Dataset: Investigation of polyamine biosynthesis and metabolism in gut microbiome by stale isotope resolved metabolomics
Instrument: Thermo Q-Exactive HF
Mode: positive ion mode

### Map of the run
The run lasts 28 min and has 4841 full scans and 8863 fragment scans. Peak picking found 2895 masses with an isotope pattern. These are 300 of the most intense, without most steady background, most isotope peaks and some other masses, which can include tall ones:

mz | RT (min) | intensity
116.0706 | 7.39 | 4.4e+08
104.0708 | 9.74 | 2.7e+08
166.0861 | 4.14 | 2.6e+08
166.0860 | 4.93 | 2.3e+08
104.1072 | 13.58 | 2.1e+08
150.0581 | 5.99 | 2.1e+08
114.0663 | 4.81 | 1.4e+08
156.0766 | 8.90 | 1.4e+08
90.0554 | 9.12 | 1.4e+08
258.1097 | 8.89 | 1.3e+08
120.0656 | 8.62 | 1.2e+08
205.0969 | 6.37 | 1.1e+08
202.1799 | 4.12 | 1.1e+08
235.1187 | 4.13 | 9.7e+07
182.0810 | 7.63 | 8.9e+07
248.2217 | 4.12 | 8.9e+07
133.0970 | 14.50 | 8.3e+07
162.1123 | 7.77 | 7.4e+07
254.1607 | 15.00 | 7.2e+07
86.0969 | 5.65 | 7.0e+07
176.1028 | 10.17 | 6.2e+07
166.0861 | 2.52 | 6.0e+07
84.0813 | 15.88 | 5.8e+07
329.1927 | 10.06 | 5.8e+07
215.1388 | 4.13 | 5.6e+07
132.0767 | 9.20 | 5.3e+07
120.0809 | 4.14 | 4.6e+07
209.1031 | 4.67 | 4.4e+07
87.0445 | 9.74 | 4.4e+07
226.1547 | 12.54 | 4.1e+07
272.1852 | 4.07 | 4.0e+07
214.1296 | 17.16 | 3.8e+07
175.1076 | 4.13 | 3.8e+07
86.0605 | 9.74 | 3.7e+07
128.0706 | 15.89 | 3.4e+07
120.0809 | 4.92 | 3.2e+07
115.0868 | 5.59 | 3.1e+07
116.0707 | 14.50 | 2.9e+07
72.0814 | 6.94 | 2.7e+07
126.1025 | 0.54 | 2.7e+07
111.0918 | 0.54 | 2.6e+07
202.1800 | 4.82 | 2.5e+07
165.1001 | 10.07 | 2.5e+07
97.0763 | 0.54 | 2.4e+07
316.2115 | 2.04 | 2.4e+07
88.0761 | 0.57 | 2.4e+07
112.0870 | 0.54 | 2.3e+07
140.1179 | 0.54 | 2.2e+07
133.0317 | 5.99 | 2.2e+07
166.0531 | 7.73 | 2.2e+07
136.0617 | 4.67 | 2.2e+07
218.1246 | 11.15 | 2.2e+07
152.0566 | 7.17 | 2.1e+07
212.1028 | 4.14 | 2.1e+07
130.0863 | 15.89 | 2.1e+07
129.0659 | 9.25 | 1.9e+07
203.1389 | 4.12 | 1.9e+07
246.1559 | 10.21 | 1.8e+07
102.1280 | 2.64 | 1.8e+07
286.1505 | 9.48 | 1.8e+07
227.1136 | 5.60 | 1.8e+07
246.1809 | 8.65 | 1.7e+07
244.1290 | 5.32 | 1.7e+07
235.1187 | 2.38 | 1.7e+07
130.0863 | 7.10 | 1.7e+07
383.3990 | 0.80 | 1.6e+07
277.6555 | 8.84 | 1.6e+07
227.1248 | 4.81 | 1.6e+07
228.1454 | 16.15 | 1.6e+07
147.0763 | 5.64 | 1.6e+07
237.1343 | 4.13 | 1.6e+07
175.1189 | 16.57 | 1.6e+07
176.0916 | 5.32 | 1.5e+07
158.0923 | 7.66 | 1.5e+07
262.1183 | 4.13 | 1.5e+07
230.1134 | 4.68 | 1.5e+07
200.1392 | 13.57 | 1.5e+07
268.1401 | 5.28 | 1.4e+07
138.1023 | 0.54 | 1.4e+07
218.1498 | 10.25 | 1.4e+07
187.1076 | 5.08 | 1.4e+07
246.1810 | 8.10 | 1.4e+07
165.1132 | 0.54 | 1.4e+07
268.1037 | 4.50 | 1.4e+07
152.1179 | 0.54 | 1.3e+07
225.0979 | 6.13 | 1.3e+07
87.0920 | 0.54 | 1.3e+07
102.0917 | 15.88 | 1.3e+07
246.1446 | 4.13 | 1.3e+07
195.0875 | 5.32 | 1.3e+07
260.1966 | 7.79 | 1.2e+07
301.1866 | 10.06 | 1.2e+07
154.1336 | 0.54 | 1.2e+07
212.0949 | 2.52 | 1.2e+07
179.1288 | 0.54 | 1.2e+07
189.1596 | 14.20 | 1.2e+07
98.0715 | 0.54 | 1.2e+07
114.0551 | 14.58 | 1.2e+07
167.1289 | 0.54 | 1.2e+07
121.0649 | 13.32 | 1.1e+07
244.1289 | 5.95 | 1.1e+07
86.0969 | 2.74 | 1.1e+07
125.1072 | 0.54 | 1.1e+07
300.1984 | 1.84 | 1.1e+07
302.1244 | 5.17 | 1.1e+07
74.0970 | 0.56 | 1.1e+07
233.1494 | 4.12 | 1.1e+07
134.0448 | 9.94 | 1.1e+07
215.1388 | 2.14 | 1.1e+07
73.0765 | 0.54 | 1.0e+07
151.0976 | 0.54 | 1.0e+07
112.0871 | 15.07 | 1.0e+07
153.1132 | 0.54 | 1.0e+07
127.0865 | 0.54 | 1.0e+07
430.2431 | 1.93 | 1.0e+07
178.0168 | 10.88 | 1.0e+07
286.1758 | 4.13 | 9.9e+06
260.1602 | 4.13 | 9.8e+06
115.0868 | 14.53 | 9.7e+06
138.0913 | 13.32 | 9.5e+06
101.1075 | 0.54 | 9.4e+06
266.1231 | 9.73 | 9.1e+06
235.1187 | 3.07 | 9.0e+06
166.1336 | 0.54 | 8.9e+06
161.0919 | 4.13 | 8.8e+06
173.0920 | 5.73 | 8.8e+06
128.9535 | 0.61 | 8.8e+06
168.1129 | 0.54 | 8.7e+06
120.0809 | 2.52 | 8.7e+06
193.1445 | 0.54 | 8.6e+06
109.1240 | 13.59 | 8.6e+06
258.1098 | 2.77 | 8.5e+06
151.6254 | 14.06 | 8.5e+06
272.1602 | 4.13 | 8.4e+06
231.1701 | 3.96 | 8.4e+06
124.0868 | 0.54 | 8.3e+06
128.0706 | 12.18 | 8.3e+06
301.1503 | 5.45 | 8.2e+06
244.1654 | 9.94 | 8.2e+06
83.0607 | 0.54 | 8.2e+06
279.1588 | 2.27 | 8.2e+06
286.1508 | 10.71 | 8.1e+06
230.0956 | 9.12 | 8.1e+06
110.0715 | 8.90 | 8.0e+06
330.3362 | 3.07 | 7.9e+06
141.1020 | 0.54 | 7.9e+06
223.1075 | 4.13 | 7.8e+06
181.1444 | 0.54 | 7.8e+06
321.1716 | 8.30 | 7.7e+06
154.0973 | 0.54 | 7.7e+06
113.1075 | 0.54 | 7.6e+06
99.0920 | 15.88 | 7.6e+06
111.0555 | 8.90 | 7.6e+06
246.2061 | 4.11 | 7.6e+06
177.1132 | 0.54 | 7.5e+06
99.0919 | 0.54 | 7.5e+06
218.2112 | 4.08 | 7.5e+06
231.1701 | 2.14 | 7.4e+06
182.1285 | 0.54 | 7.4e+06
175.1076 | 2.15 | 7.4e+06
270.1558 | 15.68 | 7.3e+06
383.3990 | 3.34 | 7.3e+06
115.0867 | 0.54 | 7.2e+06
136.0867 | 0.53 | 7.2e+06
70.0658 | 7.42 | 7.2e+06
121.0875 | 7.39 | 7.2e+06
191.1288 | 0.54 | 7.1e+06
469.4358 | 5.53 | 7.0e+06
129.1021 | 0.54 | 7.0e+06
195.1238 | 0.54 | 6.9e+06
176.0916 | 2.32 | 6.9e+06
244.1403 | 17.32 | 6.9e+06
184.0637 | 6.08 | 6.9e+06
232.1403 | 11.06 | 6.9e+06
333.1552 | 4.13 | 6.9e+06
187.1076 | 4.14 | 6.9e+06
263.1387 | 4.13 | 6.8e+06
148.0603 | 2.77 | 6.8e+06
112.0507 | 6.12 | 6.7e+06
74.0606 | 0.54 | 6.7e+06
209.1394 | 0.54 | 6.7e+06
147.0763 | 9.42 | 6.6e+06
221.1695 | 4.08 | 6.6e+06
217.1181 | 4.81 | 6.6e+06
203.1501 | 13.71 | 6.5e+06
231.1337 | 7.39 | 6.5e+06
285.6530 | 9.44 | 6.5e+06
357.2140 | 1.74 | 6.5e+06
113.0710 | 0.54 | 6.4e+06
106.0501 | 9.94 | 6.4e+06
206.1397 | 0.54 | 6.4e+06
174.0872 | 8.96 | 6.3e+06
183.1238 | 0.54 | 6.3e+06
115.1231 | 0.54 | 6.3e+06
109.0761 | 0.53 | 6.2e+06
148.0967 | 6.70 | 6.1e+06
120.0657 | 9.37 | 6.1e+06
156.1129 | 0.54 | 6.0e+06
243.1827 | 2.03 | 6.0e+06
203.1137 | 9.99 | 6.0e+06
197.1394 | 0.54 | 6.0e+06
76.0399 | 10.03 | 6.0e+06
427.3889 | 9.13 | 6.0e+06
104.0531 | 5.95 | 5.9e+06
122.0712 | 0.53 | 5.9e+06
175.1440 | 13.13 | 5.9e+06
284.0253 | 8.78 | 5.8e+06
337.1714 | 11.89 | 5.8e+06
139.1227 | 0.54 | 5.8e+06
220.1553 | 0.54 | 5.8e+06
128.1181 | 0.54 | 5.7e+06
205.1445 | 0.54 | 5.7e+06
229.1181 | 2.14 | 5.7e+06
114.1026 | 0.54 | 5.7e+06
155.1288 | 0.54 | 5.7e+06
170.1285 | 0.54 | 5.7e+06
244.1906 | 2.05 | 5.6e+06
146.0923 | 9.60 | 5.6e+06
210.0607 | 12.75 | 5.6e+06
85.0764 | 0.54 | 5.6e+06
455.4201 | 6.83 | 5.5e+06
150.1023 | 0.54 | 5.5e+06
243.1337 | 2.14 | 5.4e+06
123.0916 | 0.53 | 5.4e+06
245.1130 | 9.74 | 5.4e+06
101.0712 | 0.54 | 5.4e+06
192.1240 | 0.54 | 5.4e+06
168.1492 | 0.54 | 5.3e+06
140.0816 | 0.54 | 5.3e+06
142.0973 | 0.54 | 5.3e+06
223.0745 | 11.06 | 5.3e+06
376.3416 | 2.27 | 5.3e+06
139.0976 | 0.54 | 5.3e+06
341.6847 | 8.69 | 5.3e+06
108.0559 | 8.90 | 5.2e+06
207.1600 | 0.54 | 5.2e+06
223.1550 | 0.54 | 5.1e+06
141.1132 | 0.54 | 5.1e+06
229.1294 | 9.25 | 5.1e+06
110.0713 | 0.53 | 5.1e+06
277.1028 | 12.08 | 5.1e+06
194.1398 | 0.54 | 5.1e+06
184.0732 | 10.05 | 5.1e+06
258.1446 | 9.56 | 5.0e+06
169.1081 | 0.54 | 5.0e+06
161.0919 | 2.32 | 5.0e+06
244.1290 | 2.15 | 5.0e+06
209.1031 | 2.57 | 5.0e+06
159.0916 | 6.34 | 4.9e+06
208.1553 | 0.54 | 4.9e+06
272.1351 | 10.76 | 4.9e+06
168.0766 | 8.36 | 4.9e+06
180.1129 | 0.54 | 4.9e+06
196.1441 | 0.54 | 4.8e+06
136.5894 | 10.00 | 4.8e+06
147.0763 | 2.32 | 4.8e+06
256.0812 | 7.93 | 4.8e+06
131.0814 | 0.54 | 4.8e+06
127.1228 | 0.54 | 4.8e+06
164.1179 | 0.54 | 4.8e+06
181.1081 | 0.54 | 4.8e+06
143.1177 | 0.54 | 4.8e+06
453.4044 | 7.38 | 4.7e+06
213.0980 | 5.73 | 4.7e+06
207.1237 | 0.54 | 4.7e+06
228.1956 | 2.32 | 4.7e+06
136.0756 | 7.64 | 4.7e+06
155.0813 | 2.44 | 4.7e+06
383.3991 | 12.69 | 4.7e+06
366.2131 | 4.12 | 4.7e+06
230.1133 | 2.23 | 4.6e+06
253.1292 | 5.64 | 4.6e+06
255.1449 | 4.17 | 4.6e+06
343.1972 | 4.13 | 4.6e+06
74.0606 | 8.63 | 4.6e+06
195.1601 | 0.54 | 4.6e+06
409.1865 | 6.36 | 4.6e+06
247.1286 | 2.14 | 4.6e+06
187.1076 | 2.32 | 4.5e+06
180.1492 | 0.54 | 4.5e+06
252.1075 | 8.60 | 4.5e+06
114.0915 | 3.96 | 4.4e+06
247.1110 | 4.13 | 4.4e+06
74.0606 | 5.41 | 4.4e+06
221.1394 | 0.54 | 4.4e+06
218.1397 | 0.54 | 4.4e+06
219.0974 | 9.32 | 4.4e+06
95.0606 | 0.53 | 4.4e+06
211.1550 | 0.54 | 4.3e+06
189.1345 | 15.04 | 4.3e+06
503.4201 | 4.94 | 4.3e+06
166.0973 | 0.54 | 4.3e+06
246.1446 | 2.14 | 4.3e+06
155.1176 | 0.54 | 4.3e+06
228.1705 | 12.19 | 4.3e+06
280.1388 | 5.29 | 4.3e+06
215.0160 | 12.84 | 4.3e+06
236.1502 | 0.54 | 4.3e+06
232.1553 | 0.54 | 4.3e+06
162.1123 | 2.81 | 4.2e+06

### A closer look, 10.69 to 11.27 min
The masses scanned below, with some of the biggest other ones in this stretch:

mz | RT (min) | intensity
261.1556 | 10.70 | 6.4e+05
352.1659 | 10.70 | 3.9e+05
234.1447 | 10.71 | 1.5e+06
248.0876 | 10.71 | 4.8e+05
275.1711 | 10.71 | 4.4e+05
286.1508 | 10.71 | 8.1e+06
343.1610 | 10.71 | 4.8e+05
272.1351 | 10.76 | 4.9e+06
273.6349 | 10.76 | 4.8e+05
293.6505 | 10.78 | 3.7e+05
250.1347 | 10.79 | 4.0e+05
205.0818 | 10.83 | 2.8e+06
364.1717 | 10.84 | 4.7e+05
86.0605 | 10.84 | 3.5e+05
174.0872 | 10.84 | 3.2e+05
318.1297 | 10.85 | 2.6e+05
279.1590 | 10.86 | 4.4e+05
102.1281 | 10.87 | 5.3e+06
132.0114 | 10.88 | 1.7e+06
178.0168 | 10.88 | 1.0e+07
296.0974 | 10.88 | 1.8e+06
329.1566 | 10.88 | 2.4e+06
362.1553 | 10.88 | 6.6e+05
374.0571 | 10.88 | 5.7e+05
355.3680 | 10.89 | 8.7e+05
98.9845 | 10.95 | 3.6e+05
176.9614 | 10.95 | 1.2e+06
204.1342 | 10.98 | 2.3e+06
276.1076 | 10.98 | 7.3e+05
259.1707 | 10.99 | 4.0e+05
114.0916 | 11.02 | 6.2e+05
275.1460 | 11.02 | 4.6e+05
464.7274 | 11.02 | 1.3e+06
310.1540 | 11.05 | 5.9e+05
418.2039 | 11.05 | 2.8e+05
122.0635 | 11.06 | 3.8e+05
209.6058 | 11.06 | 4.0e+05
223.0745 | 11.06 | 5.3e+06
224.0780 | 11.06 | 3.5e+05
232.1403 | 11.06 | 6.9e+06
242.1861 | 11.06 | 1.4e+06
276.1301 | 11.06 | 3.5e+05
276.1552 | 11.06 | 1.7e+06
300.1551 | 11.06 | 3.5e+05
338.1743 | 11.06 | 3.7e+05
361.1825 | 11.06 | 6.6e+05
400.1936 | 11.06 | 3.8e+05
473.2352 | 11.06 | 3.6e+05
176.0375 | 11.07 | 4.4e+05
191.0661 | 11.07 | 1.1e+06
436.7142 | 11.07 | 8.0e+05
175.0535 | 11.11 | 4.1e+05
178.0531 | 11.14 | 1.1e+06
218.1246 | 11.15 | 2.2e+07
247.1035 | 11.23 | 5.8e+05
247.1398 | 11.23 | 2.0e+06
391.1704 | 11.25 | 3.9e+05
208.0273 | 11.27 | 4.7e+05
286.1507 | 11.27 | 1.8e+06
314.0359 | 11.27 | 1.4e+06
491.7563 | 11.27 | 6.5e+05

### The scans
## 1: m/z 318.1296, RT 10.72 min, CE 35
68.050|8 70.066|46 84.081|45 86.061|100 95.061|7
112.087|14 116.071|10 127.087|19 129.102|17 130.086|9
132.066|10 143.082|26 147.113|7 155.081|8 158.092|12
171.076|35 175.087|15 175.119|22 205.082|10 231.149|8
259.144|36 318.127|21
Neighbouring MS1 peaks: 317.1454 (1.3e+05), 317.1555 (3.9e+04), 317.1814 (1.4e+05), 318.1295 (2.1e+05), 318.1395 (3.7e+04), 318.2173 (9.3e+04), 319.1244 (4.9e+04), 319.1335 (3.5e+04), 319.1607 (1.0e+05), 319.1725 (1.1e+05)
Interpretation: Ion C12H20N3O7+, likely [M+H]+ of C12H19N3O7; structure open. Class: Carboxylic acids and derivatives.
Assigned peaks: 68.050: C4H6N+; 70.066: C4H8N+; 84.081: C5H10N+; 86.061: C4H8NO+; 95.061: C5H7N2+; 112.087: C5H10N3+; 116.071: C5H10NO2+; 127.087: C6H11N2O+; 129.102: C6H13N2O+; 130.086: C6H12NO2+; 132.066: C5H10NO3+; 143.082: C6H11N2O2+; 147.113: C6H15N2O2+; 155.081: C7H11N2O2+; 158.092: C6H12N3O2+; 171.076: C7H11N2O3+; 175.087: C10H11N2O+; 205.082: C7H13N2O5+; 318.127: C12H20N3O7+ precursor
Structure candidates for C12H19N3O7 [M+H]+, most likely first: O=C(O)CCC(NC(=O)CNC(=O)C1CC(O)CN1)C(=O)O (in silico) (15%); NCC(=O)N1CC(O)CC1C(=O)NC(CCC(=O)O)C(=O)O (5%); something else (80%)

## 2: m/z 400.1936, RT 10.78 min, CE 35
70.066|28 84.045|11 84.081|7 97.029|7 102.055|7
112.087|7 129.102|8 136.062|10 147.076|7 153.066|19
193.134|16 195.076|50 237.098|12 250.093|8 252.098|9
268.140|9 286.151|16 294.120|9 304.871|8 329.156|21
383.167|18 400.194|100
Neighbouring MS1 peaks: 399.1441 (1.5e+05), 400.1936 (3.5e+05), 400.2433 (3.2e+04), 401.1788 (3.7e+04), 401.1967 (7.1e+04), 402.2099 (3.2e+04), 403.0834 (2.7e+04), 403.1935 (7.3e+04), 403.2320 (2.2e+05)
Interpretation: Ion formula C15H26N7O6+; adduct and structure open. Another ion of the same compound would help confirm this.
Assigned peaks: 70.066: C4H8N+; 84.045: C4H6NO+; 84.081: C5H10N+; 97.029: C5H5O2+; 102.055: C4H8NO2+; 112.087: C5H10N3+; 129.102: C6H13N2O+; 136.062: C5H6N5+; 147.076: C5H11N2O3+; 153.066: C7H9N2O2+; 193.134: C11H17N2O+; 195.076: C9H11N2O3+; 237.098: C10H13N4O3+; 250.093: C10H12N5O3+; 268.140: C11H18N5O3+; 286.151: C11H20N5O4+; 294.120: C12H16N5O4+; 383.167: C15H23N6O6+ (loss of NH3); 400.194: C15H26N7O6+ precursor

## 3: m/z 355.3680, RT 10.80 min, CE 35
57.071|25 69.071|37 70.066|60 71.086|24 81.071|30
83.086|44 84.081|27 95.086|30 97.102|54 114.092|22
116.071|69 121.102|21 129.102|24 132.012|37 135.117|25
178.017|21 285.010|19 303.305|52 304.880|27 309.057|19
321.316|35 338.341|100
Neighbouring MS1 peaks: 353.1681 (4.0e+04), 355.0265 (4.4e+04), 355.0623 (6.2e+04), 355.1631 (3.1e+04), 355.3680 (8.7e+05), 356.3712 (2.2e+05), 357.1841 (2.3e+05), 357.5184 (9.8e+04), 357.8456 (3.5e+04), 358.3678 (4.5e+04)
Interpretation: Tentatively the lipid FA 22:1 amide (C22H43NO, [M+NH4]+).
Assigned peaks: 57.071: C4H9+; 69.071: C5H9+; 70.066: C4H8N+; 71.086: C5H11+; 81.071: C6H9+; 83.086: C6H11+; 84.081: C5H10N+; 95.086: C7H11+; 97.102: C7H13+; 114.092: C6H12NO+; 121.102: C9H13+; 129.102: C6H13N2O+; 135.117: C10H15+; 338.341: C22H44NO+ (loss of NH3)

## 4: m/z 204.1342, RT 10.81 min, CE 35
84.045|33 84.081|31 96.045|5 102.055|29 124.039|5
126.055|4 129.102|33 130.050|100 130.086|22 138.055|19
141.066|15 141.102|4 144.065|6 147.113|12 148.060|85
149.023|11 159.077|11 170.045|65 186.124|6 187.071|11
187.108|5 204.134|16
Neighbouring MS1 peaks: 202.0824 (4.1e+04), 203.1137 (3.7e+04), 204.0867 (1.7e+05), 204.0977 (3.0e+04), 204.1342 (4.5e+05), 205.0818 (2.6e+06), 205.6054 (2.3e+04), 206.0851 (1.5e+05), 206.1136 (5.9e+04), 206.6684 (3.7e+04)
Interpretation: Ion C8H18N3O3+, likely [M+H]+ of C8H17N3O3; structure open. Class: Carboxylic acids and derivatives.
Assigned peaks: 84.045: C4H6NO+; 84.081: C5H10N+; 96.045: C5H6NO+; 102.055: C4H8NO2+; 126.055: C6H8NO2+; 129.102: C6H13N2O+ (loss of C2H5NO2); 130.050: C5H8NO3+ (loss of C3H10N2); 130.086: C6H12NO2+ (loss of C2H6N2O); 141.066: C6H9N2O2+; 141.102: C7H13N2O+ (loss of CH5NO2); 144.065: C6H10NO3+ (loss of C2H8N2); 147.113: C6H15N2O2+ (loss of C2H3NO); 159.077: C6H11N2O3+ (loss of C2H7N); 186.124: C8H16N3O2+ (loss of H2O); 187.108: C8H15N2O3+ (loss of NH3); 204.134: C8H18N3O3+ precursor
Structure candidates for C8H17N3O3 [M+H]+, most likely first: GK dipeptide, NCCCCC(NC(=O)CN)C(=O)O (32%); something else (68%)

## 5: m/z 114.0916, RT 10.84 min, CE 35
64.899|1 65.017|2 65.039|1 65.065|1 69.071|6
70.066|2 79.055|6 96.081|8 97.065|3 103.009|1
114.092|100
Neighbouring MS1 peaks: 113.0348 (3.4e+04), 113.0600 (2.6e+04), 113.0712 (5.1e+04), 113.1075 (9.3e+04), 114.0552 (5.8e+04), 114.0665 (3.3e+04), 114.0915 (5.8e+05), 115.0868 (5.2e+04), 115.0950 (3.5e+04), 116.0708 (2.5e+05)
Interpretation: Ion C6H12NO+, likely [M+H]+ of C6H11NO; structure open.
Assigned peaks: 65.039: C5H5+; 69.071: C5H9+ (loss of CH3NO); 70.066: C4H8N+ (loss of C2H4O); 79.055: C6H7+ (loss of H2O + NH3); 96.081: C6H10N+ (loss of H2O); 97.065: C6H9O+ (loss of NH3); 114.092: C6H12NO+ precursor
Structure candidates for C6H11NO [M+H]+, most likely first: Caprolactam, OC1=NCCCCC1 (42%); something else (58%)

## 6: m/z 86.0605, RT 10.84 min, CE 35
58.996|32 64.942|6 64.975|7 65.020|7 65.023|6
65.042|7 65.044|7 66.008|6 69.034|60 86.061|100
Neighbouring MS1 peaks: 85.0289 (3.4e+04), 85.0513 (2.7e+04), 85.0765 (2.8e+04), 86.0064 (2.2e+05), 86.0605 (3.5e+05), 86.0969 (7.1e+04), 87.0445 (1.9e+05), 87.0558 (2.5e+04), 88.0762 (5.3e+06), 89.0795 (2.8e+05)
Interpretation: Tentative composition C4H8NO+.

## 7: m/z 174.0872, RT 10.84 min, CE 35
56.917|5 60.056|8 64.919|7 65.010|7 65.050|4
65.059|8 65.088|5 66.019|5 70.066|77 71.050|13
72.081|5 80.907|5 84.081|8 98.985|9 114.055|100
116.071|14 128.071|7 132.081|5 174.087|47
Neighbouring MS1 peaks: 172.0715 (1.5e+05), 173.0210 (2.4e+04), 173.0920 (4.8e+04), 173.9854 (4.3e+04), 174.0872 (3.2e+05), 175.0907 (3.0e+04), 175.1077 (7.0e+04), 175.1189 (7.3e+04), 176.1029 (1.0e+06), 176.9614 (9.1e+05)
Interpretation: Tentatively 2-oxoarginine, N=C(N)NCCCC(=O)C(=O)O or a related isomer (C6H11N3O3, [M+H]+). Class: Carboxylic acids and derivatives.
Assigned peaks: 70.066: C4H8N+; 71.050: C4H7O+; 72.081: C4H10N+; 84.081: C5H10N+ (loss of CH2N2O3); 114.055: C5H8NO2+ (loss of CH4N2O); 116.071: C5H10NO2+ (loss of CH2N2O); 174.087: C6H12N3O3+ precursor
Structure candidates for C6H11N3O3 [M+H]+, most likely first: 2-oxoarginine, N=C(N)NCCCC(=O)C(=O)O (39%); something else (61%)

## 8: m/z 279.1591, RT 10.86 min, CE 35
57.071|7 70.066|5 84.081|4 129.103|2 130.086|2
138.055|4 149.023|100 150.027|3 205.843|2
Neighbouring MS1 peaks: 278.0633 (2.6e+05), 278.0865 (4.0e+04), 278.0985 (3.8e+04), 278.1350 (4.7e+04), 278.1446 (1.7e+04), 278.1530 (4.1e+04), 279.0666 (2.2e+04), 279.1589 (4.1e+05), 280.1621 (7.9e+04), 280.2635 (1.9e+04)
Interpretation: Tentatively Dibutyl phthalate, CCCCOC(=O)c1ccccc1C(=O)OCCCC or a related isomer (C16H22O4, [M+H]+). Class: Benzene and substituted derivatives. This scan alone may not settle the call.
Assigned peaks: 57.071: C4H9+; 149.023: C8H5O3+

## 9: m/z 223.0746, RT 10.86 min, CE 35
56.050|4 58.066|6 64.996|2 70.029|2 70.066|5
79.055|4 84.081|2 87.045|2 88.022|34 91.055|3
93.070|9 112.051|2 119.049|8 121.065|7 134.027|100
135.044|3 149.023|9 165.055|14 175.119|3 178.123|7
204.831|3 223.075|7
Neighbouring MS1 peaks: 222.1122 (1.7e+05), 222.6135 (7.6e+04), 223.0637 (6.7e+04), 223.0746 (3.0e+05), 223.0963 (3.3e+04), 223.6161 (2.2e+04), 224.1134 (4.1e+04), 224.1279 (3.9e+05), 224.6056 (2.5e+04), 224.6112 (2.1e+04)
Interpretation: Likely Cystathionine, NC(CCSCC(N)C(=O)O)C(=O)O (C7H14N2O4S, [M+H]+). Class: Carboxylic acids and derivatives.
Assigned peaks: 58.066: C3H8N+; 70.066: C4H8N+; 79.055: C6H7+; 88.022: C3H6NS+; 93.070: C7H9+; 134.027: C4H8NO2S+ (loss of C3H7NO2); 223.075: C7H15N2O4S+ precursor
Structure candidates for C7H14N2O4S [M+H]+, most likely first: Cystathionine, NC(CCSCC(N)C(=O)O)C(=O)O (80%); something else (20%)

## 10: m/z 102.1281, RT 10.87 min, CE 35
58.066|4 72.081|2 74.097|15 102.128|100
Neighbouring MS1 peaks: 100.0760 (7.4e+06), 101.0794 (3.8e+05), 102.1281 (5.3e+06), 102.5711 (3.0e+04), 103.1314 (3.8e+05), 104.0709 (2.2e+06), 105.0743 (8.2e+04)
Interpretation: [M+H]+ of C6H15N; best candidate, uncertain: Triethylamine, CCN(CC)CC. Class: Organonitrogen compounds.
Assigned peaks: 58.066: C3H8N+ (loss of C3H8); 72.081: C4H10N+ (loss of C2H6); 74.097: C4H12N+ (loss of C2H4); 102.128: C6H16N+ precursor
Structure candidates for C6H15N [M+H]+, most likely first: Triethylamine, CCN(CC)CC (55%); something else (45%)

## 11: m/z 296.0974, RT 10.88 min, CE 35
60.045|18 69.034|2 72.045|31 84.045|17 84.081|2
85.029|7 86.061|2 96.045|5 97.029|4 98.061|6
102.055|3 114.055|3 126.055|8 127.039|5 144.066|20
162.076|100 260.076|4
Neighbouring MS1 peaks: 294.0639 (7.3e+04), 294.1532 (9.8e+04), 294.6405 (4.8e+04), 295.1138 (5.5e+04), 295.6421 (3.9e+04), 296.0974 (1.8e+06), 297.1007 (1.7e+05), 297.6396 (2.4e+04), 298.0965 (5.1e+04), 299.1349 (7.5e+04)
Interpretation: Ion C10H18NO9+, likely [M+H]+ of C10H17NO9; structure open.
Assigned peaks: 60.045: C2H6NO+; 72.045: C3H6NO+; 84.045: C4H6NO+; 85.029: C4H5O2+; 96.045: C5H6NO+; 98.061: C5H8NO+; 126.055: C6H8NO2+; 127.039: C6H7O3+; 144.066: C6H10NO3+; 162.076: C6H12NO4+
Structure candidates for C10H17NO9 [M+H]+, most likely first: malyl alpha-glucosaminide, NC1C(OC(CC(=O)O)C(=O)O)OC(CO)C(O)C1O (44%); NC1C(OC(=O)C(O)CC(=O)O)OC(CO)C(O)C1O (7%); something else (49%)

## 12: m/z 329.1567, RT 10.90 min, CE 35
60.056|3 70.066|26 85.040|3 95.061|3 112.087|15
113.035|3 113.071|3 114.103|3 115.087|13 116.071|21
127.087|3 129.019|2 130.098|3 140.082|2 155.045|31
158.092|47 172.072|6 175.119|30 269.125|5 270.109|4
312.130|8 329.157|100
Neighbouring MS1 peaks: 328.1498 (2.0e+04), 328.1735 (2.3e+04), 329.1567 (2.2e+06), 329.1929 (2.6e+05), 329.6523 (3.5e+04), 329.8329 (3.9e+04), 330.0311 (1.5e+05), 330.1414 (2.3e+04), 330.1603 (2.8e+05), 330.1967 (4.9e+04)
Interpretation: Ion C12H21N6O5+, likely [M+H]+ of C12H20N6O5; structure open.
Assigned peaks: 70.066: C4H8N+; 85.040: C3H5N2O+; 95.061: C5H7N2+; 112.087: C5H10N3+; 113.035: C4H5N2O2+; 113.071: C5H9N2O+; 114.103: C5H12N3+; 115.087: C5H11N2O+; 116.071: C5H10NO2+; 127.087: C6H11N2O+; 129.019: C5H5O4+; 130.098: C5H12N3O+; 140.082: C6H10N3O+; 155.045: C6H7N2O3+; 158.092: C6H12N3O2+; 172.072: C6H10N3O3+; 175.119: C6H15N4O2+; 269.125: C11H17N4O4+ (loss of CH4N2O); 270.109: C11H16N3O5+ (loss of CH5N3); 312.130: C12H18N5O5+ (loss of NH3); 329.157: C12H21N6O5+ precursor

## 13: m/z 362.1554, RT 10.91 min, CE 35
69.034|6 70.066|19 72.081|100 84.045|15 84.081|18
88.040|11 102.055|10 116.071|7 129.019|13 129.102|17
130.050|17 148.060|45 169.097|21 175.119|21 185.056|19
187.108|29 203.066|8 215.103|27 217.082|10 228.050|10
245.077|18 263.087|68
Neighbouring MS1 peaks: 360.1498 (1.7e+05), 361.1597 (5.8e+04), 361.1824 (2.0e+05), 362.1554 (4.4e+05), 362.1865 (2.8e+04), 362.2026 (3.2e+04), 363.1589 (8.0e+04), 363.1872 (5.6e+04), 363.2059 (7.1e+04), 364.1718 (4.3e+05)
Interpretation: Tentatively Val-Asp-Glu, CC(C)C(N)C(=O)NC(CC(=O)O)C(=O)NC(CCC(=O)O)C(=O)O or a related isomer (C14H23N3O8, [M+H]+). Class: Polypeptides.
Assigned peaks: 69.034: C4H5O+; 70.066: C4H8N+; 72.081: C4H10N+; 84.045: C4H6NO+; 84.081: C5H10N+; 88.040: C3H6NO2+; 102.055: C4H8NO2+; 116.071: C5H10NO2+; 129.019: C5H5O4+; 129.102: C6H13N2O+; 130.050: C5H8NO3+; 148.060: C5H10NO4+; 169.097: C8H13N2O2+; 185.056: C7H9N2O4+; 187.108: C8H15N2O3+; 203.066: C7H11N2O5+; 215.103: C9H15N2O4+; 217.082: C8H13N2O5+; 228.050: C9H10NO6+; 245.077: C9H13N2O6+; 263.087: C9H15N2O7+ (loss of C5H9NO)
Structure candidates for C14H23N3O8 [M+H]+, most likely first: Val-Asp-Glu, CC(C)C(N)C(=O)NC(CC(=O)O)C(=O)NC(CCC(=O)O)C(=O)O (36%); something else (64%)

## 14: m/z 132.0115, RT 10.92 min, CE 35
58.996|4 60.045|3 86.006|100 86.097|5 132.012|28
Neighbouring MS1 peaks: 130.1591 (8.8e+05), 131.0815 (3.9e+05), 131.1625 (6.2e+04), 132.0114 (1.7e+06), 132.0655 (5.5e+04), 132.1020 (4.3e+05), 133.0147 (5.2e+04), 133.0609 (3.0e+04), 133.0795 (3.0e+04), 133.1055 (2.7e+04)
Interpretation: Ion formula C4H6NO2S+; adduct and structure open. Class: Carboxylic acids and derivatives. May be an in-source fragment.
Assigned peaks: 58.996: C2H3S+ (loss of C2H3NO2); 86.006: C3H4NS+ (loss of CH2O2); 132.012: C4H6NO2S+ precursor

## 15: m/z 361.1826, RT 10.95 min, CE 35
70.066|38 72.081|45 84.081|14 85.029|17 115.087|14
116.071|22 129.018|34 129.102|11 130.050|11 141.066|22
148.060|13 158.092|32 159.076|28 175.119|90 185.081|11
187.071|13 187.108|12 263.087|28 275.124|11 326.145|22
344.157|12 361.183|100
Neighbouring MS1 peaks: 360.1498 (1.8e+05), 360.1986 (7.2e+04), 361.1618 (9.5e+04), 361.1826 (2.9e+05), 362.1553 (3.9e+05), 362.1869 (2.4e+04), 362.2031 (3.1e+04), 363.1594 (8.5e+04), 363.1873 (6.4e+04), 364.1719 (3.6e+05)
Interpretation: Ion C13H25N6O6+, likely [M+H]+ of C13H24N6O6; structure open.
Assigned peaks: 70.066: C4H8N+; 72.081: C4H10N+; 84.081: C5H10N+; 85.029: C4H5O2+; 115.087: C5H11N2O+; 116.071: C5H10NO2+; 129.018: C5H5O4+; 129.102: C6H13N2O+; 130.050: C5H8NO3+; 141.066: C6H9N2O2+; 148.060: C5H10NO4+; 158.092: C6H12N3O2+; 159.076: C6H11N2O3+; 175.119: C6H15N4O2+; 185.081: C9H13O4+; 187.071: C7H11N2O4+; 187.108: C8H15N2O3+; 263.087: C7H13N5O6+•; 275.124: C11H19N2O6+ (loss of C2H6N4); 344.157: C13H22N5O6+ (loss of NH3); 361.183: C13H25N6O6+ precursor

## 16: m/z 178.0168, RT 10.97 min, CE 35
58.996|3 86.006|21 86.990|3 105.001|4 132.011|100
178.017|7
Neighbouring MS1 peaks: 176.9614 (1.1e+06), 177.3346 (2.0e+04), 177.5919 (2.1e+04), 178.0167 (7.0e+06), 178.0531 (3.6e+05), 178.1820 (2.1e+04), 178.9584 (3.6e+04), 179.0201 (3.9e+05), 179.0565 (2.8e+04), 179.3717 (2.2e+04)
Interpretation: Ion formula C5H8NO4S+; adduct and structure open. Class: Carboxylic acids and derivatives.
Assigned peaks: 86.006: C3H4NS+ (loss of C2H4O4); 105.001: C3H5O2S+ (loss of C2H3NO2); 132.011: C4H6NO2S+ (loss of CH2O2); 178.017: C5H8NO4S+ precursor

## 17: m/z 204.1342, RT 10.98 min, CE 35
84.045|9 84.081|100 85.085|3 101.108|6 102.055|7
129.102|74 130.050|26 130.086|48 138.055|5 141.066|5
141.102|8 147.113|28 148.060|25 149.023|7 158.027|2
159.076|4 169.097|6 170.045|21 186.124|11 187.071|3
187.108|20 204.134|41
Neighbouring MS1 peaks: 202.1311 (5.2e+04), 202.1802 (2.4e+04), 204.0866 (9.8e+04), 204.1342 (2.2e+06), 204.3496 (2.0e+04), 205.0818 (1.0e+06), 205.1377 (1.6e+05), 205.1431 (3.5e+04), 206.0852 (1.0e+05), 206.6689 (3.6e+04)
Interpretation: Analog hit: H-Lys-Leu-OH | CC(C)CC(NC(=O)C(N)CCCCN)C(=O)O | [M+H]+ | delta -56.0626 | -C4H8. So [M+H]+ of C8H17N3O3. Treat the relationship as a lead only.
Assigned peaks: 84.045: C4H6NO+; 84.081: C5H10N+; 101.108: C5H13N2+; 102.055: C4H8NO2+; 129.102: C6H13N2O+ (loss of C2H5NO2); 130.050: C5H8NO3+ (loss of C3H10N2); 130.086: C6H12NO2+ (loss of C2H6N2O); 141.102: C7H13N2O+ (loss of CH5NO2); 147.113: C6H15N2O2+ (loss of C2H3NO); 169.097: C8H13N2O2+ (loss of H2O + NH3); 186.124: C8H16N3O2+ (loss of H2O); 187.108: C8H15N2O3+ (loss of NH3); 204.134: C8H18N3O3+ precursor

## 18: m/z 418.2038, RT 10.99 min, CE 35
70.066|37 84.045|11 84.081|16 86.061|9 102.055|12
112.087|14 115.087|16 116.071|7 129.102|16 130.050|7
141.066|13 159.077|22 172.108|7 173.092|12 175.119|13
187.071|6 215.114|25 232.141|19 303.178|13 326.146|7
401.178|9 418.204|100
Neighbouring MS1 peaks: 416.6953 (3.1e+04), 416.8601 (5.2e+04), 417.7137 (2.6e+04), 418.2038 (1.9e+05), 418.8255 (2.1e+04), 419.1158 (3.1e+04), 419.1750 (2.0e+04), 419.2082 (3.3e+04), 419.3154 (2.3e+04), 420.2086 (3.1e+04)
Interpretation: Ion C15H28N7O7+, likely [M+H]+ of C15H27N7O7; structure open. Class: Polypeptides.
Assigned peaks: 70.066: C4H8N+; 84.045: C4H6NO+; 84.081: C5H10N+; 86.061: C4H8NO+; 102.055: C4H8NO2+; 112.087: C5H10N3+; 115.087: C5H11N2O+; 116.071: C5H10NO2+; 129.102: C6H13N2O+; 130.050: C5H8NO3+; 141.066: C6H9N2O2+; 159.077: C6H11N2O3+; 172.108: C7H14N3O2+; 173.092: C7H13N2O3+; 175.119: C6H15N4O2+; 187.071: C7H11N2O4+; 215.114: C8H15N4O3+; 232.141: C8H18N5O3+; 303.178: C11H23N6O4+; 326.146: C13H20N5O5+ (loss of C2H8N2O2); 401.178: C15H25N6O7+ (loss of NH3); 418.204: C15H28N7O7+ precursor

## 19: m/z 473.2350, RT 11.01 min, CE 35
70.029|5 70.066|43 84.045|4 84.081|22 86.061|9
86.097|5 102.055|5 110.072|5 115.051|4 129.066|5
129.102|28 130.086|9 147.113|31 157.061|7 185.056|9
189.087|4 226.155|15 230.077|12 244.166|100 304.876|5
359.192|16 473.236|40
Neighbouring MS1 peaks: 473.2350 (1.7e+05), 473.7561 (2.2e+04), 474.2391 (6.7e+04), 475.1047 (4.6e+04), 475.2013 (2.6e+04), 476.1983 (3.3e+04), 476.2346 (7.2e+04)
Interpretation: Ion C19H33N6O8+, likely [M+H]+ of C19H32N6O8; structure open.
Assigned peaks: 70.029: C3H4NO+; 70.066: C4H8N+; 84.045: C4H6NO+; 84.081: C5H10N+; 86.061: C4H8NO+; 86.097: C5H12N+; 102.055: C4H8NO2+; 110.072: C5H8N3+; 115.051: C4H7N2O2+; 129.066: C5H9N2O2+; 129.102: C6H13N2O+; 130.086: C6H12NO2+; 147.113: C6H15N2O2+; 157.061: C6H9N2O3+; 185.056: C7H9N2O4+; 189.087: C7H13N2O4+; 226.155: C11H20N3O2+; 230.077: C8H12N3O5+; 244.166: C11H22N3O3+; 473.236: C19H33N6O8+ precursor
Structure candidates for C19H32N6O8 [M+H]+, most likely first: NCCCCC(NC(=O)C1CCCN1C(=O)C(CC(=O)O)NC(=O)C(N)CC(N)=O)C(=O)O (in silico) (13%); NCCCCC(NC(=O)C1CCCN1C(=O)C(CC(N)=O)NC(=O)C(N)CC(=O)O)C(=O)O (in silico) (4%); something else (83%)

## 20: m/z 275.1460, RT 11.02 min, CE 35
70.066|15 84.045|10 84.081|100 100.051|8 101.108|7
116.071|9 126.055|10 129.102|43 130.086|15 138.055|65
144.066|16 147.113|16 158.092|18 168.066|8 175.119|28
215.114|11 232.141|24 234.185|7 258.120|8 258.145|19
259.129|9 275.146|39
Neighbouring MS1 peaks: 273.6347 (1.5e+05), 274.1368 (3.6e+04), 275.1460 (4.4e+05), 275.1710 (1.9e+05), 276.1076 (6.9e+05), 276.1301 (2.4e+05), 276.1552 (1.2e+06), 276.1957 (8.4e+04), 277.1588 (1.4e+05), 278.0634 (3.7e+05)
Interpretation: Ion C9H19N6O4+, likely [M+H]+ of C9H18N6O4; structure open. Class: Carboxylic acids and derivatives.
Assigned peaks: 70.066: C4H8N+; 84.045: C4H6NO+; 84.081: C5H10N+; 100.051: C3H6N3O+; 101.108: C5H13N2+; 116.071: C5H10NO2+; 126.055: C6H8NO2+; 129.102: C6H13N2O+; 130.086: C6H12NO2+; 144.066: C6H10NO3+; 147.113: C6H15N2O2+; 158.092: C6H12N3O2+; 175.119: C6H15N4O2+; 215.114: C8H15N4O3+ (loss of CH4N2O); 232.141: C8H18N5O3+ (loss of HNCO); 258.120: C9H16N5O4+ (loss of NH3); 275.146: C9H19N6O4+ precursor
Structure candidates for C9H18N6O4 [M+H]+, most likely first: N=C(N)NCCCC(NC(=O)CNC(N)=O)C(=O)O (in silico) (12%); something else (88%)

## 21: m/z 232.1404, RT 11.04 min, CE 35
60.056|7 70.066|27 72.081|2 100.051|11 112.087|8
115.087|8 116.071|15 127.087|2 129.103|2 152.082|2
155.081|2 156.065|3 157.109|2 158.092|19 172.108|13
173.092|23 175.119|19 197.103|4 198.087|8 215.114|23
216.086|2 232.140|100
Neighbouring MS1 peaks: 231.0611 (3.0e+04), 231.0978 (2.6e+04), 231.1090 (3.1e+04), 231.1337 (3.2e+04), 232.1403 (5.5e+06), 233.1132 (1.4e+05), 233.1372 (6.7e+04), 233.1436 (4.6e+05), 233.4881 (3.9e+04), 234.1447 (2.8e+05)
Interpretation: Ion formula C8H18N5O3+; adduct and structure open. Class: Carboxylic acids and derivatives.
Assigned peaks: 70.066: C4H8N+; 72.081: C4H10N+; 100.051: C3H6N3O+; 112.087: C5H10N3+; 115.087: C5H11N2O+; 116.071: C5H10NO2+; 127.087: C6H11N2O+; 129.103: C6H13N2O+; 152.082: C7H10N3O+; 155.081: C7H11N2O2+ (loss of CH7N3O); 157.109: C6H13N4O+ (loss of C2H5NO2); 158.092: C6H12N3O2+ (loss of C2H6N2O); 172.108: C7H14N3O2+ (loss of CH4N2O); 173.092: C7H13N2O3+ (loss of CH5N3); 175.119: C6H15N4O2+ (loss of C2H3NO); 197.103: C8H13N4O2+ (loss of H2O + NH3); 215.114: C8H15N4O3+ (loss of NH3); 232.140: C8H18N5O3+ precursor

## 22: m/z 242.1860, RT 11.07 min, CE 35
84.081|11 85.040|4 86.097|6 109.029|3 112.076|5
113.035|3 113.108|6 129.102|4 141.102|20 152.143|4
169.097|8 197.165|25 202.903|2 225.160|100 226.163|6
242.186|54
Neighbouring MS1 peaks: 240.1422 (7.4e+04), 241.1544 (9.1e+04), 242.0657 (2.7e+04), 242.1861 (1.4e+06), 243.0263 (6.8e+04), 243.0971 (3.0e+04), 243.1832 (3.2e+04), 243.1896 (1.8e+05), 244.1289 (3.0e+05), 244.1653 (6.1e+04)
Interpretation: Ion C12H24N3O2+, likely [M+H]+ of C12H23N3O2; structure open.
Assigned peaks: 84.081: C5H10N+; 85.040: C3H5N2O+; 86.097: C5H12N+; 112.076: C6H10NO+; 113.108: C6H13N2+; 129.102: C6H13N2O+; 141.102: C7H13N2O+; 169.097: C8H13N2O2+ (loss of C4H11N); 197.165: C11H21N2O+ (loss of CH3NO); 225.160: C12H21N2O2+ (loss of NH3); 242.186: C12H24N3O2+ precursor
Structure candidates for C12H23N3O2 [M+H]+, most likely first: 3-(4-aminobutyl)-6-(2-methylpropyl)piperazine-2,5-dione, CC(C)CC1NC(=O)C(CCCCN)NC1=O (40%); 3-(4-aminobutyl)-6-[(2S)-butan-2-yl]piperazine-2,5-dione, CCC(C)C1NC(=O)C(CCCCN)NC1=O (in silico) (10%); something else (50%)

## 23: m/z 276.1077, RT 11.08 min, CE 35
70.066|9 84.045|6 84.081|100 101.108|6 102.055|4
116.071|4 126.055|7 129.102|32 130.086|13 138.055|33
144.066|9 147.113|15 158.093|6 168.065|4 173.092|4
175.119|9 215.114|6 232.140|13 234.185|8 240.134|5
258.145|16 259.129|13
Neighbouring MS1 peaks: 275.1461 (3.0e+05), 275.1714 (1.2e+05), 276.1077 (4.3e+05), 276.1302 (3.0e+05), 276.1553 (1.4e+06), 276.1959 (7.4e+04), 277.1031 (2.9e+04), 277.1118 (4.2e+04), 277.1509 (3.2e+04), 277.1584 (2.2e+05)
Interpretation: Tentative composition C11H18NO7+. The spectrum may be mixed.
Assigned peaks: 70.066: C4H8N+; 84.045: C4H6NO+; 84.081: C5H10N+; 102.055: C4H8NO2+; 116.071: C5H10NO2+; 126.055: C6H8NO2+; 130.086: C6H12NO2+; 138.055: C7H8NO2+; 144.066: C6H10NO3+
Structure candidates, most likely first: CC(O)=NC1C2OCC(O2)C(O)C1OC(C)C(=O)O as [M+H]+ (7%); N-Acetylmuramic Acid, CC(=O)NC1C(O)OC(CO)C(O)C1OC(C)C(=O)O as [M+H-H2O]+ (5%); C=CC(=O)N(C(C)=O)C1C(O)OC(CO)C(O)C1O as [M+H]+ (4%); something else (84%)

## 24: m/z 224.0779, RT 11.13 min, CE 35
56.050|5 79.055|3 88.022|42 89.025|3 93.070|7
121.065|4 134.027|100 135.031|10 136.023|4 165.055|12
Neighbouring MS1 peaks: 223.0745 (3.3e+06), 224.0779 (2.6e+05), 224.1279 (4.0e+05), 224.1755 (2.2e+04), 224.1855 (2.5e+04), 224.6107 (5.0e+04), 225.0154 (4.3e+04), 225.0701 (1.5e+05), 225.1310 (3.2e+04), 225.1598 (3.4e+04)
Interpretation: Likely Cystathionine, NC(CCSCC(N)C(=O)O)C(=O)O (C7H14N2O4S, [M+H]+). Class: Carboxylic acids and derivatives. What was isolated is the M+1 isotope of that ion. The spectrum may be mixed.

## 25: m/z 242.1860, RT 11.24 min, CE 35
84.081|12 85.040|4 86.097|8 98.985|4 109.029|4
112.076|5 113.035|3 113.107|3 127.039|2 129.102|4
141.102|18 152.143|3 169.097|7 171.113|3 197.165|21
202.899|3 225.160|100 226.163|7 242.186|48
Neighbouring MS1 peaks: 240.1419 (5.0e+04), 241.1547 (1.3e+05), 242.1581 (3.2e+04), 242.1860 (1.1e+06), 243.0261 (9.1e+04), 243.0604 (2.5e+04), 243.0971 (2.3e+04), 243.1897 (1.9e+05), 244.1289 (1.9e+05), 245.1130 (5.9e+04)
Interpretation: Ion C12H24N3O2+, likely [M+H]+ of C12H23N3O2; structure open.
Assigned peaks: 84.081: C5H10N+; 86.097: C5H12N+; 112.076: C6H10NO+; 129.102: C6H13N2O+; 141.102: C7H13N2O+; 169.097: C8H13N2O2+ (loss of C4H11N); 197.165: C11H21N2O+ (loss of CH3NO); 225.160: C12H21N2O2+ (loss of NH3); 242.186: C12H24N3O2+ precursor
Structure candidates for C12H23N3O2 [M+H]+, most likely first: 3-(4-aminobutyl)-6-(2-methylpropyl)piperazine-2,5-dione, CC(C)CC1NC(=O)C(CCCCN)NC1=O (40%); 3-(4-aminobutyl)-6-[(2S)-butan-2-yl]piperazine-2,5-dione, CCC(C)C1NC(=O)C(CCCCN)NC1=O (in silico) (10%); something else (50%)

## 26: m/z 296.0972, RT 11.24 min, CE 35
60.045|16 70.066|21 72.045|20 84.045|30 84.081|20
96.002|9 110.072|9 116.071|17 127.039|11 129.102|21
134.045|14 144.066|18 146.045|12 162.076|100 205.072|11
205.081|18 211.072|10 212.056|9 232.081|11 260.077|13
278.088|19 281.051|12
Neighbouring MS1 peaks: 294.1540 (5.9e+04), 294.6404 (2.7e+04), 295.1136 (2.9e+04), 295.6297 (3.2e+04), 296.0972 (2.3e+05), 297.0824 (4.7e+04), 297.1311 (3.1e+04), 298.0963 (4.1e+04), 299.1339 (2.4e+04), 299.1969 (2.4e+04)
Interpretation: Ion C10H18NO9+, likely [M+H]+ of C10H17NO9; structure open.
Assigned peaks: 60.045: C2H6NO+; 70.066: C4H8N+; 72.045: C3H6NO+; 84.045: C4H6NO+; 84.081: C5H10N+; 116.071: C5H10NO2+; 127.039: C6H7O3+; 134.045: C4H8NO4+; 144.066: C6H10NO3+; 146.045: C5H8NO4+; 162.076: C6H12NO4+; 205.072: C8H13O6+ (loss of C2H5NO3); 212.056: C9H10NO5+; 232.081: C9H14NO6+ (loss of CH2O2 + H2O); 260.077: C10H14NO7+ (loss of 2 H2O); 278.088: C10H16NO8+ (loss of H2O)
Structure candidates for C10H17NO9 [M+H]+, most likely first: malyl alpha-glucosaminide, NC1C(OC(CC(=O)O)C(=O)O)OC(CO)C(O)C1O (38%); NC1C(OC(=O)C(O)CC(=O)O)OC(CO)C(O)C1O (12%); NC(C=O)C(O)C(O)C(O)COC(=O)CC(O)C(=O)O (8%); NC(C=O)C(O)C(O)C(O)COC(=O)C(O)CC(=O)O (7%); something else (35%)

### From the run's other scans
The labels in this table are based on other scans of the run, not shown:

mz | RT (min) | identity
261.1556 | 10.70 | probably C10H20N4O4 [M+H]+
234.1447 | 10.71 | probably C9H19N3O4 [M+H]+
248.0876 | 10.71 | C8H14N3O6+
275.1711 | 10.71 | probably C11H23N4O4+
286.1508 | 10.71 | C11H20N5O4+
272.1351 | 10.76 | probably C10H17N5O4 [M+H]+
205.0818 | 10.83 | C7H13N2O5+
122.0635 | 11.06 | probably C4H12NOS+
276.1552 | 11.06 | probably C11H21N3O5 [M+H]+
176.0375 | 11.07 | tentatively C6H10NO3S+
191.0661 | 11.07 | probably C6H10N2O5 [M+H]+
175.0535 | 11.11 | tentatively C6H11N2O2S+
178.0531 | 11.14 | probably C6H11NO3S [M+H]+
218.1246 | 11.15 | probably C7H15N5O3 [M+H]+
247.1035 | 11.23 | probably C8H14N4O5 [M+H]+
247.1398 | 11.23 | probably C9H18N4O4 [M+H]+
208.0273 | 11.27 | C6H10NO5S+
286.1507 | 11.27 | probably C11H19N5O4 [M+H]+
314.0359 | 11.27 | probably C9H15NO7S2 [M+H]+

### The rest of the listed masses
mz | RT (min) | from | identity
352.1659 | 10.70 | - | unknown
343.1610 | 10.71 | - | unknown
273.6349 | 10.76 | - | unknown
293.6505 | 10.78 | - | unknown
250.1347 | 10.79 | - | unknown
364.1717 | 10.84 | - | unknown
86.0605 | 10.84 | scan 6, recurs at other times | tentatively C4H8NO+ (perhaps background, or a peak's tail)
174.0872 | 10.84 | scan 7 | tentatively 2-oxoarginine or an isomer, C6H11N3O3 [M+H]+
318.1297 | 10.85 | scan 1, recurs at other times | probably C12H19N3O7 [M+H]+ (perhaps background, or a peak's tail)
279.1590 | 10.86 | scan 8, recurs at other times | tentatively Dibutyl phthalate or an isomer, C16H22O4 [M+H]+, usually a lab contaminant (perhaps background, or a peak's tail)
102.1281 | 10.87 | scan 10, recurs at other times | tentatively Triethylamine, C6H15N [M+H]+, usually a lab contaminant (perhaps background, or a peak's tail)
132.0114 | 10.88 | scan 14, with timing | C4H6NO2S+, probably an in-source fragment of the molecule that gives 178.0168 (C5H8NO4S+)
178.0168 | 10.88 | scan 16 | C5H8NO4S+
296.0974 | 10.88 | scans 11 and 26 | probably C10H17NO9 [M+H]+
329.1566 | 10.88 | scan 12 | probably C12H20N6O5 [M+H]+
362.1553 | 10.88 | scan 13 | tentatively Val-Asp-Glu or an isomer, C14H23N3O8 [M+H]+
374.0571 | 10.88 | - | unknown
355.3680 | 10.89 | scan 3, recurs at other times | tentatively FA 22:1 amide, C22H43NO [M+NH4]+, usually a lab contaminant (perhaps background, or a peak's tail)
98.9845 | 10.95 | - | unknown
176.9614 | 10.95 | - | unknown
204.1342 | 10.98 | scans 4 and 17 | probably C8H17N3O3 [M+H]+
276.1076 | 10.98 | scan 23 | tentatively C11H18NO7+ (the spectrum may be mixed)
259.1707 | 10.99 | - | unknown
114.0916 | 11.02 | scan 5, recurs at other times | probably C6H11NO [M+H]+ (perhaps background, or a peak's tail)
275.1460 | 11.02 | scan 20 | probably C9H18N6O4 [M+H]+
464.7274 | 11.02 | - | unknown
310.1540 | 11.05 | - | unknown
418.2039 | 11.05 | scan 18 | probably C15H27N7O7 [M+H]+
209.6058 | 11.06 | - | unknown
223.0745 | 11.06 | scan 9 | likely Cystathionine, C7H14N2O4S [M+H]+
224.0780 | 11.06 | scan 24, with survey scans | probably an isotope peak of 223.0745
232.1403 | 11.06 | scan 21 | C8H18N5O3+
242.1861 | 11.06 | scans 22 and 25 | probably C12H23N3O2 [M+H]+
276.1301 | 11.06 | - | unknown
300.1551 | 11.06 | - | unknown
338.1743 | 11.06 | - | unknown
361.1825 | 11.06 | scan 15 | probably C13H24N6O6 [M+H]+
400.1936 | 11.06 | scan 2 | probably C15H26N7O6+
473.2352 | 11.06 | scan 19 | probably C19H32N6O8 [M+H]+
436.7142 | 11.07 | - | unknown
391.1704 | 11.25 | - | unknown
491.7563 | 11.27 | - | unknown